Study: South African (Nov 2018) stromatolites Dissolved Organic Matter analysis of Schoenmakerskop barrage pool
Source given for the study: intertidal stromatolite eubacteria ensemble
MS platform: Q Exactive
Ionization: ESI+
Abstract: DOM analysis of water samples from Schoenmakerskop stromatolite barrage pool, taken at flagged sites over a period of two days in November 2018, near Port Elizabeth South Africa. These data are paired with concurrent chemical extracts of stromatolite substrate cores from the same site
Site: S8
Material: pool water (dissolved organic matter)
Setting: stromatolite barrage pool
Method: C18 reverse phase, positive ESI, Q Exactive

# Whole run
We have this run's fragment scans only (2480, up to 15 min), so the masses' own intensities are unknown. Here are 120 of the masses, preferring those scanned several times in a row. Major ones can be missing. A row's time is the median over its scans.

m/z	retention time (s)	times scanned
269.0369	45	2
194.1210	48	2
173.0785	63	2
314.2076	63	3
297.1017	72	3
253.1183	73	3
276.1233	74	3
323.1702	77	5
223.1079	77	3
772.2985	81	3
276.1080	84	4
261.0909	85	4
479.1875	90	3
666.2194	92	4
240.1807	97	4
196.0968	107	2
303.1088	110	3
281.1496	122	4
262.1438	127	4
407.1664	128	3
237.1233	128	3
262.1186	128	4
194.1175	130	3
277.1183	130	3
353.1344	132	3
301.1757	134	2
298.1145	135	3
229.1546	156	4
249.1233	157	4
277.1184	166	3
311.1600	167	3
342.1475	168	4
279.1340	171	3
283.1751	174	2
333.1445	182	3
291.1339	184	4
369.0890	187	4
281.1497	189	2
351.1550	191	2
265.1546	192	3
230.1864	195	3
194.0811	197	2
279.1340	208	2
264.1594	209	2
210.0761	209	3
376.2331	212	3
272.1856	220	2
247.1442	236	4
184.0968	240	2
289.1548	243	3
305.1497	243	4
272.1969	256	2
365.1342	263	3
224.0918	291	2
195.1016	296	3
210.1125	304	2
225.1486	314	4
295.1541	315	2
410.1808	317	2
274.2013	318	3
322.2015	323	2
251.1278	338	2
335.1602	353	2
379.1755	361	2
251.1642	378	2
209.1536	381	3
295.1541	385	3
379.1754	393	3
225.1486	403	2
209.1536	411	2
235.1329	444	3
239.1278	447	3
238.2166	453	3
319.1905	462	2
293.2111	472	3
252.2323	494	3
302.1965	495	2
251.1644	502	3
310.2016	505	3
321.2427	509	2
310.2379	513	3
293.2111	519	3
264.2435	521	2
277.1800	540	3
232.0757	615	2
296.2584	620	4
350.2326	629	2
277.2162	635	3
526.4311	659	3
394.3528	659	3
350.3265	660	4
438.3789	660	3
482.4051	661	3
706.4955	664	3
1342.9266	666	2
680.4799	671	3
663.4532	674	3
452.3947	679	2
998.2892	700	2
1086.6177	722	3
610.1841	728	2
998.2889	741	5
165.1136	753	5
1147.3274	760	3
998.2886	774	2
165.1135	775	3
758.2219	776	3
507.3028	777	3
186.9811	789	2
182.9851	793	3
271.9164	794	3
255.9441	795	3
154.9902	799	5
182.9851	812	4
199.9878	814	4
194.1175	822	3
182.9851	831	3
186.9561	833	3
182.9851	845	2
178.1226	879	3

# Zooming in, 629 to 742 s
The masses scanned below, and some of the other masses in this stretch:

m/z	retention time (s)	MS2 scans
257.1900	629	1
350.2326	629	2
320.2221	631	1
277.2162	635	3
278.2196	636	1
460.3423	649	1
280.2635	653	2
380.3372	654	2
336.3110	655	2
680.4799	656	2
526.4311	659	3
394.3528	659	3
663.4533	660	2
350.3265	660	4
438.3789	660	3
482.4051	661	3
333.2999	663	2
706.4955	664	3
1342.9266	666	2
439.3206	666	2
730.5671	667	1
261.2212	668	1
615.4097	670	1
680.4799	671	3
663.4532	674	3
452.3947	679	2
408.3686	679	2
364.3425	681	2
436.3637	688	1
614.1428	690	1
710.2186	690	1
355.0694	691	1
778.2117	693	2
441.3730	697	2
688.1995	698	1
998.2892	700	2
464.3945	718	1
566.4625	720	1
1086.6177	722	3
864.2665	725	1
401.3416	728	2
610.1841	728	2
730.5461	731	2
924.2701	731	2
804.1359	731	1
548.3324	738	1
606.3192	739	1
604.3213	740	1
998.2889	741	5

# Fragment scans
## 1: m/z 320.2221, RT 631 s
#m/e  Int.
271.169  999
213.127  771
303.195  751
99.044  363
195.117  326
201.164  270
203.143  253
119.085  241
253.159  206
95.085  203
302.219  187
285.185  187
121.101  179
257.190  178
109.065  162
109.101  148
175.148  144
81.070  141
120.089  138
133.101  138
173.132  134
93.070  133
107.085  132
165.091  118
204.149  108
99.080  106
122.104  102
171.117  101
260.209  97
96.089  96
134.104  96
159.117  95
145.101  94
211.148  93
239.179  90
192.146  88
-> Mass differences fit NH3 to 303.195, H2O + NH3 to 285.185. Ranked ion formulas (unconfirmed): C19H30NO3+, score 0.84. If C19H30NO3+: assigned product ions: 303.195 C19H27O3+, 285.185 C19H25O2+, 271.169 C18H23O2+, 257.190 C18H25O+, 253.159 C18H21O+, 239.179 C18H23+, 211.148 C16H19+, 203.143 C14H19O+, 201.164 C15H21+, 175.148 C13H19+, 173.132 C13H17+, 171.117 C13H15+, 165.091 C10H13O2+, 159.117 C12H15+, 145.101 C11H13+, 119.085 C9H11+, 109.101 C8H13+, 109.065 C7H9O+, 107.085 C8H11+, 99.080 C6H11O+, 99.044 C5H7O2+, 95.085 C7H11+, 93.070 C7H9+, 81.070 C6H9+. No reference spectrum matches.

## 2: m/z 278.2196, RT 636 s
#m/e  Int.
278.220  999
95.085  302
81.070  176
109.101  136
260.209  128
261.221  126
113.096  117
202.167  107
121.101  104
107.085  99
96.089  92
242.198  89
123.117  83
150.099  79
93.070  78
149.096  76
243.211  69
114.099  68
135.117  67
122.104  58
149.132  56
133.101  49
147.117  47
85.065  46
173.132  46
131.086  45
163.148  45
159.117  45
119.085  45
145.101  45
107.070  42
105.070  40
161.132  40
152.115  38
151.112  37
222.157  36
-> Ion formula C18H29O2+; adduct and structure open. The selected precursor is its M+1 isotope peak.

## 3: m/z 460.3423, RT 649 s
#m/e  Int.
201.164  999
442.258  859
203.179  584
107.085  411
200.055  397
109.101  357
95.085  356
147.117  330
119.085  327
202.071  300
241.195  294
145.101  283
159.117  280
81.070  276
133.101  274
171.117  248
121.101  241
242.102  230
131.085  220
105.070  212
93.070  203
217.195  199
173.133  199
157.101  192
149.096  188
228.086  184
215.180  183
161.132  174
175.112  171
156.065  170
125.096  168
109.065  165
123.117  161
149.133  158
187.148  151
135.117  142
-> Best ion formula, uncertain: C28H46NO4+.
Assigned peaks: 81.070 = C6H9+ | 93.070 = C7H9+ | 95.085 = C7H11+ | 105.070 = C8H9+ | 107.085 = C8H11+ | 109.065 = C7H9O+ | 109.101 = C8H13+ | 119.085 = C9H11+ | 123.117 = C9H15+ | 125.096 = C8H13O+ | 131.085 = C10H11+ | 135.117 = C10H15+ | 145.101 = C11H13+ | 147.117 = C11H15+ | 149.096 = C10H13O+ | 149.133 = C11H17+ | 156.065 = C7H10NO3+ | 157.101 = C12H13+ | 159.117 = C12H15+ | 161.132 = C12H17+ | 171.117 = C13H15+ | 173.133 = C13H17+ | 175.112 = C12H15O+ | 187.148 = C14H19+ | 201.164 = C15H21+ | 203.179 = C15H23+ | 215.180 = C16H23+ | 217.195 = C16H25+ | 241.195 = C18H25+

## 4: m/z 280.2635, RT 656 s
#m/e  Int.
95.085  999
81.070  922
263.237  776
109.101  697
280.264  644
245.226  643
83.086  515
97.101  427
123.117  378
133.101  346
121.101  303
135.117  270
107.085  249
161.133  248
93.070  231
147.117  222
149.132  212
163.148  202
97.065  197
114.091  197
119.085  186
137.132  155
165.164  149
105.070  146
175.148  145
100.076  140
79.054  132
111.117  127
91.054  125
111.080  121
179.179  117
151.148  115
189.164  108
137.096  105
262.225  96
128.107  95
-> Probably FA 18:2 amide, C18H33NO, as [M+H]+.
Assigned peaks: 79.054 = C6H7+ | 81.070 = C6H9+ (C12H25NO lost) | 83.086 = C6H11+ (C12H23NO lost) | 91.054 = C7H7+ | 93.070 = C7H9+ (C11H25NO lost) | 95.085 = C7H11+ (C11H23NO lost) | 97.065 = C6H9O+ (C12H25N lost) | 97.101 = C7H13+ (C11H21NO lost) | 100.076 = C5H10NO+ (C13H24 lost) | 105.070 = C8H9+ | 107.085 = C8H11+ (C10H23NO lost) | 109.101 = C8H13+ (C10H21NO lost) | 111.080 = C7H11O+ (C11H23N lost) | 111.117 = C8H15+ (C10H19NO lost) | 114.091 = C6H12NO+ (C12H22 lost) | 119.085 = C9H11+ | 123.117 = C9H15+ (C9H19NO lost) | 128.107 = C7H14NO+ (C11H20 lost) | 135.117 = C10H15+ (C8H19NO lost) | 137.096 = C9H13O+ (C9H21N lost) | 137.132 = C10H17+ (C8H17NO lost) | 147.117 = C11H15+ | 149.132 = C11H17+ (C7H17NO lost) | 151.148 = C11H19+ (C7H15NO lost) | 163.148 = C12H19+ (C6H15NO lost) | 165.164 = C12H21+ (C6H13NO lost) | 179.179 = C13H23+ (C5H11NO lost) | 245.226 = C18H29+ (H2O + NH3 lost) | 263.237 = C18H31O+ (NH3 lost) | 280.264 = C18H34NO+ precursor

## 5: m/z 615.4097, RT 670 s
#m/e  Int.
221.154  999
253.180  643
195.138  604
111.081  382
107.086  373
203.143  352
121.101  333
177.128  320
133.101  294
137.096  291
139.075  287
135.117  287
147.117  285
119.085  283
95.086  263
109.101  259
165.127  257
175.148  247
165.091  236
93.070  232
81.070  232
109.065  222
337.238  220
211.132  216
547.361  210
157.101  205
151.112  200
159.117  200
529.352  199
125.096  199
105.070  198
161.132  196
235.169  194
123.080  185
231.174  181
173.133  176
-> Ranked ion formulas (unconfirmed): C33H59O10+, score 0.73. The first would be C33H58O10 as [M+H]+. If C33H59O10+: assigned ions: 547.361 C32H51O7+, 529.352 C32H49O6+, 337.238 C20H33O4+, 253.180 C15H25O3+, 235.169 C15H23O2+, 231.174 C16H23O+, 221.154 C14H21O2+, 211.132 C12H19O3+, 203.143 C14H19O+, 195.138 C12H19O2+, 177.128 C12H17O+, 175.148 C13H19+, 173.133 C13H17+, 165.127 C11H17O+, 165.091 C10H13O2+, 161.132 C12H17+, 159.117 C12H15+, 157.101 C12H13+, 151.112 C10H15O+, 147.117 C11H15+, 139.075 C8H11O2+, 137.096 C9H13O+, 135.117 C10H15+, 125.096 C8H13O+, 123.080 C8H11O+, 119.085 C9H11+, 111.081 C7H11O+, 109.101 C8H13+, 109.065 C7H9O+, 107.086 C8H11+, 105.070 C8H9+, 95.086 C7H11+, 93.070 C7H9+, 81.070 C6H9+. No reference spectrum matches.

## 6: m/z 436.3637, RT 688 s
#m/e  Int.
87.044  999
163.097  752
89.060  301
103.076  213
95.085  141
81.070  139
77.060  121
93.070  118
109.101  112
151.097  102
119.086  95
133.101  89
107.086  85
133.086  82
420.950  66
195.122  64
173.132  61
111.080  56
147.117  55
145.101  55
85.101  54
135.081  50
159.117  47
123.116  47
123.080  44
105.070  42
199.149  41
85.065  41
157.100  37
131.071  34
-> Ranked ion formulas (unconfirmed): C23H50NO6+, score 0.80. The first would be C23H46O6 as [M+NH4]+. If C23H50NO6+: fragments: 199.149 C15H19+, 195.122 C8H19O5+, 173.132 C13H17+, 163.097 C7H15O4+, 159.117 C12H15+, 151.097 C6H15O4+, 147.117 C11H15+, 145.101 C11H13+, 135.081 C9H11O+, 123.116 C9H15+, 123.080 C8H11O+, 119.086 C9H11+, 111.080 C7H11O+, 109.101 C8H13+, 107.086 C8H11+, 105.070 C8H9+, 103.076 C5H11O2+, 95.085 C7H11+, 93.070 C7H9+, 87.044 C4H7O2+, 85.101 C6H13+, 85.065 C5H9O+, 81.070 C6H9+, 77.060 C3H9O2+. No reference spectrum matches.

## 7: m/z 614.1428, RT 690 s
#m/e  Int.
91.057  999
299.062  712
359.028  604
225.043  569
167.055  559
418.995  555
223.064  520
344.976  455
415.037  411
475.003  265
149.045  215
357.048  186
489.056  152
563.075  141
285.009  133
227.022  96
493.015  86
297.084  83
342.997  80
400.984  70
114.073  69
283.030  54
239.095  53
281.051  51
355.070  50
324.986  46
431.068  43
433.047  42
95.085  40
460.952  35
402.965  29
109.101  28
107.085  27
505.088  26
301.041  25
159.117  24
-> Reads as siloxane background ion.

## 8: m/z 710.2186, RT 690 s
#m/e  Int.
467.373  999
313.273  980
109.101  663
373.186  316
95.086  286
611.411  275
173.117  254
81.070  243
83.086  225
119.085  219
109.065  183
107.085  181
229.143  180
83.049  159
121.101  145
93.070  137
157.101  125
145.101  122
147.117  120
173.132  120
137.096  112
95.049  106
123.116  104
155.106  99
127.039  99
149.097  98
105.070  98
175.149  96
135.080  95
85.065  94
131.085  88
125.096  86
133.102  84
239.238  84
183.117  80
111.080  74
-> By mass alone: 173.132 C13H17+, 173.117 C9H17O3+, 157.101 C12H13+, 155.106 C9H15O2+, 149.097 C10H13O+, 147.117 C11H15+, 145.101 C11H13+, 137.096 C9H13O+, 135.080 C9H11O+, 131.085 C10H11+, 127.039 C6H7O3+, 125.096 C8H13O+, 123.116 C9H15+, 119.085 C9H11+, 111.080 C7H11O+, 109.101 C8H13+, 109.065 C7H9O+, 107.085 C8H11+, 105.070 C8H9+, 95.086 C7H11+, 95.049 C6H7O+, 93.070 C7H9+, 85.065 C5H9O+, 83.086 C6H11+, 83.049 C5H7O+, 81.070 C6H9+. No confident formula. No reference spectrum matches.

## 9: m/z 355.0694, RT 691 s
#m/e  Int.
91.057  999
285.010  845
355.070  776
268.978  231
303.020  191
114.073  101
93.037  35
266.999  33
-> Reads as siloxane background ion.

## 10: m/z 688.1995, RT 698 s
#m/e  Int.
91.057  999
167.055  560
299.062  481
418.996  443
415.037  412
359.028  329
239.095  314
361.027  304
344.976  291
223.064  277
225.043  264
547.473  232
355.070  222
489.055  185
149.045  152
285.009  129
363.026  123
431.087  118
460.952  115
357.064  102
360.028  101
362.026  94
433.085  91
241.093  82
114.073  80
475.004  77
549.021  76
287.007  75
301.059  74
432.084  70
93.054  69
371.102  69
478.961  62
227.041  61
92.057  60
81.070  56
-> Reads as siloxane background ion.

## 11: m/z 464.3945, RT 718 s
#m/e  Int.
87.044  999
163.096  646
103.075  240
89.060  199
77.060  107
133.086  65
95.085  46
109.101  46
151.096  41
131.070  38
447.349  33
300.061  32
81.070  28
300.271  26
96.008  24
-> Best ion formula, uncertain: C25H54NO6+.
Assigned peaks: 77.060 = C3H9O2+ | 87.044 = C4H7O2+ | 95.085 = C7H11+ | 103.075 = C5H11O2+ | 109.101 = C8H13+ | 151.096 = C6H15O4+ | 163.096 = C7H15O4+

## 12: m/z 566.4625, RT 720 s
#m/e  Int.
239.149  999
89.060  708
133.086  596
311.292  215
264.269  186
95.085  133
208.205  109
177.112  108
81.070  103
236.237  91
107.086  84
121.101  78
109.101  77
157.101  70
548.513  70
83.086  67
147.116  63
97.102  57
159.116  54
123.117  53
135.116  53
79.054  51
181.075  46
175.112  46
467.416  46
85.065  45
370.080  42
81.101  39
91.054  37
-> Likely formula C30H60O8 ([M+NH4]+, ion C30H64NO8+).
Assigned peaks: 79.054 = C6H7+ | 81.070 = C6H9+ | 83.086 = C6H11+ | 85.065 = C5H9O+ | 95.085 = C7H11+ | 97.102 = C7H13+ | 107.086 = C8H11+ | 109.101 = C8H13+ | 123.117 = C9H15+ | 135.116 = C10H15+ | 147.116 = C11H15+ | 157.101 = C12H13+ | 159.116 = C12H15+ | 175.112 = C12H15O+ | 208.205 = C14H26N+ | 236.237 = C16H30N+ | 239.149 = C10H23O6+ | 264.269 = C18H34N+

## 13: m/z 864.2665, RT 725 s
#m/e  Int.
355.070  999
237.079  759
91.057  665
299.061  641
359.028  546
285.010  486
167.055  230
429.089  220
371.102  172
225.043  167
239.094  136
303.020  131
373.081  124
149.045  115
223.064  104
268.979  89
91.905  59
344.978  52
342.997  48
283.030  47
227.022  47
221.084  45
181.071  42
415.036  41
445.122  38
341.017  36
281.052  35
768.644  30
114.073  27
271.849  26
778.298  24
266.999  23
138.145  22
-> Reads as siloxane background ion.

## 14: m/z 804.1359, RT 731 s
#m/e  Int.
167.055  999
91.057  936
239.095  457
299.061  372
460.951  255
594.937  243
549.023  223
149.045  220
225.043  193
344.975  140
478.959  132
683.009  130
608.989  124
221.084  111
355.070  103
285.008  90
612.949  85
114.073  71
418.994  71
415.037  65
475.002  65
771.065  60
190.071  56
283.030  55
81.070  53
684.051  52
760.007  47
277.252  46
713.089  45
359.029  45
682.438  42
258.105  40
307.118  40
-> Reads as siloxane background ion.

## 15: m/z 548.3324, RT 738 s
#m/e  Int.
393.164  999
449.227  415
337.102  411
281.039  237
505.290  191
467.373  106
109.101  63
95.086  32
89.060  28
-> By mass alone: 109.101 C8H13+. Ranked ion formulas (unconfirmed): C25H52NNaO8P+, score 0.40. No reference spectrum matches.

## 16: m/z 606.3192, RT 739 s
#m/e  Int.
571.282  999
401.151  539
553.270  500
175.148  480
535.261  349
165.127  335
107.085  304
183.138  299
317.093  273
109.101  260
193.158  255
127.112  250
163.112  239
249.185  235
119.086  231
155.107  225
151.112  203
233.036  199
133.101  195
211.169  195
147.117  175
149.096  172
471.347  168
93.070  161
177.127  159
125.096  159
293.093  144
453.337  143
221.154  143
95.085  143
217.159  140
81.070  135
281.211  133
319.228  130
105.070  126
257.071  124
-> Mass differences fit H2O + NH3 to 571.282. By mass alone: 165.127 C11H17O+, 163.112 C11H15O+, 155.107 C9H15O2+, 151.112 C10H15O+, 149.096 C10H13O+, 147.117 C11H15+, 127.112 C8H15O+, 125.096 C8H13O+, 119.086 C9H11+, 109.101 C8H13+, 107.085 C8H11+, 105.070 C8H9+, 95.085 C7H11+, 93.070 C7H9+, 81.070 C6H9+. Ranked ion formulas (unconfirmed): C32H49NO8P+, score 0.42. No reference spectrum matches.

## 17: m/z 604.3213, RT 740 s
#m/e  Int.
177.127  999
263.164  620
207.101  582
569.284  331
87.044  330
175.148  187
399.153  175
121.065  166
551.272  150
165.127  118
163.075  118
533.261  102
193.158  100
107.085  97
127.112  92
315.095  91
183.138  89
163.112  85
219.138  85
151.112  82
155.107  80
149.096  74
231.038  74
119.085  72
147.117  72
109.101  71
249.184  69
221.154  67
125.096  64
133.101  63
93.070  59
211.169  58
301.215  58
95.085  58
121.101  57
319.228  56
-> Best ion formula, uncertain: C30H55BrNO6+.
Assigned peaks: 87.044 = C4H7O2+ | 93.070 = C7H9+ | 95.085 = C7H11+ | 107.085 = C8H11+ | 109.101 = C8H13+ | 119.085 = C9H11+ | 121.065 = C8H9O+ | 125.096 = C8H13O+ | 127.112 = C8H15O+ | 147.117 = C11H15+ | 149.096 = C10H13O+ | 151.112 = C10H15O+ | 155.107 = C9H15O2+ | 163.075 = C10H11O2+ | 163.112 = C11H15O+ | 165.127 = C11H17O+ | 175.148 = C13H19+ | 177.127 = C12H17O+ | 183.138 = C11H19O2+ | 193.158 = C13H21O+ | 207.101 = C12H15O3+ | 211.169 = C13H23O2+ | 219.138 = C14H19O2+ | 221.154 = C14H21O2+ | 231.038 = C10H16BrO+ | 249.184 = C16H25O2+ | 263.164 = C16H23O3+ | 301.215 = C20H29O2+ | 315.095 = C15H24BrO2+ | 319.228 = C20H31O3+ | 399.153 = C20H32BrO3+ | 533.261 = C30H46BrO3+ | 551.272 = C30H48BrO4+ (2 H2O + NH3 lost) | 569.284 = C30H50BrO5+ (H2O + NH3 lost)

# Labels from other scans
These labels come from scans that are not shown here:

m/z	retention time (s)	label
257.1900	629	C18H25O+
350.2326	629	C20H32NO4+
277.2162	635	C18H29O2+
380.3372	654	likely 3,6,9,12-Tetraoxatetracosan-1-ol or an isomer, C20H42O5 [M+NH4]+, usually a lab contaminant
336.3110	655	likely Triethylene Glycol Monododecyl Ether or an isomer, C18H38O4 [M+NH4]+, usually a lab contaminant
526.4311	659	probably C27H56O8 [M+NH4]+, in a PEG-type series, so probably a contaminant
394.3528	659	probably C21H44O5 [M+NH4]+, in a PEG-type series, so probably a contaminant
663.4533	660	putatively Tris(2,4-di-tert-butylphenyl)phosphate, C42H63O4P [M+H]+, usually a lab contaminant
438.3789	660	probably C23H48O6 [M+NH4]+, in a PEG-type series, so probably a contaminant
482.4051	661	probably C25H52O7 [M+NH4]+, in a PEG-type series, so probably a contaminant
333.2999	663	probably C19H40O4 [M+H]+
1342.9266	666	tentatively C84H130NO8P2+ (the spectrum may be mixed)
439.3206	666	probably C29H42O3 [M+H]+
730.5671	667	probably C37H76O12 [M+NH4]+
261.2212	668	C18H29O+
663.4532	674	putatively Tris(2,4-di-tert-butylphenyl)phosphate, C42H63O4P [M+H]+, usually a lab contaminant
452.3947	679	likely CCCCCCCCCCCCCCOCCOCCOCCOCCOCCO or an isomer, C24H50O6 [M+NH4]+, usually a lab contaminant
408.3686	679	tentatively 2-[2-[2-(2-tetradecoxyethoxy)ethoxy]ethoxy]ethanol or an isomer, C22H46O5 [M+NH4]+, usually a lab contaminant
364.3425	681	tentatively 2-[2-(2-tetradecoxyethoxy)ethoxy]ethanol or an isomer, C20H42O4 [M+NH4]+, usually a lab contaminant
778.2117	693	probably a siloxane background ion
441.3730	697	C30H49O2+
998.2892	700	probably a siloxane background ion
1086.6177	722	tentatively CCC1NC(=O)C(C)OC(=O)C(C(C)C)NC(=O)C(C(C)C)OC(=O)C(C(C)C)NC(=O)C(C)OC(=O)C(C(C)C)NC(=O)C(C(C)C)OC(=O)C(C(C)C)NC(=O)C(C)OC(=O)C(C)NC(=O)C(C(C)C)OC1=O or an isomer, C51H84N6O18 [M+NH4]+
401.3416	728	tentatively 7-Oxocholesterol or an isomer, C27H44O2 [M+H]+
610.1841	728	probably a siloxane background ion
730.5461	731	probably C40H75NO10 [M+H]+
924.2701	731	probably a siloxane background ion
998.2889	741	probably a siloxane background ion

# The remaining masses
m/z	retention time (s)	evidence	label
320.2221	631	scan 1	not assigned
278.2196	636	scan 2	perhaps an isotope peak of C18H29O2+
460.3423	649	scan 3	tentatively C28H46NO4+
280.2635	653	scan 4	likely FA 18:2 amide, C18H33NO [M+H]+
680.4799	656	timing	probably [M+NH4]+ of the molecule that gives 663.4533 (putatively Tris(2,4-di-tert-butylphenyl)phosphate), usually a lab contaminant
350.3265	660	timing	probably [M+NH4]+ of the molecule that gives 333.2999 (C19H40O4)
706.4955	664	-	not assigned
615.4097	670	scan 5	not assigned
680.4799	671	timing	probably [M+NH4]+ of the molecule that gives 663.4532 (putatively Tris(2,4-di-tert-butylphenyl)phosphate), usually a lab contaminant
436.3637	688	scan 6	not assigned
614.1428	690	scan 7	probably a siloxane background ion
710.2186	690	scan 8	not assigned
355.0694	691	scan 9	probably a siloxane background ion
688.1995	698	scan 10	probably a siloxane background ion
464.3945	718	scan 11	tentatively C25H54NO6+
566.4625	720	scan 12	probably C30H60O8 [M+NH4]+
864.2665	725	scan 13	probably a siloxane background ion
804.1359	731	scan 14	probably a siloxane background ion
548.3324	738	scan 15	not assigned
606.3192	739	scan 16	not assigned
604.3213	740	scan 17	tentatively C30H55BrNO6+

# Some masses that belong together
- At 660 s, 2 masses probably come from one molecule, putatively Tris(2,4-di-tert-butylphenyl)phosphate (C42H63O4P), usually a lab contaminant: 663.4533 [M+H]+ and 680.4799 [M+NH4]+.
- At 663 s, 2 masses probably come from one molecule, C19H40O4: 333.2999 [M+H]+ and 350.3265 [M+NH4]+.
- At 674 s, 2 masses probably come from one molecule, putatively Tris(2,4-di-tert-butylphenyl)phosphate (C42H63O4P), usually a lab contaminant: 663.4532 [M+H]+ and 680.4799 [M+NH4]+.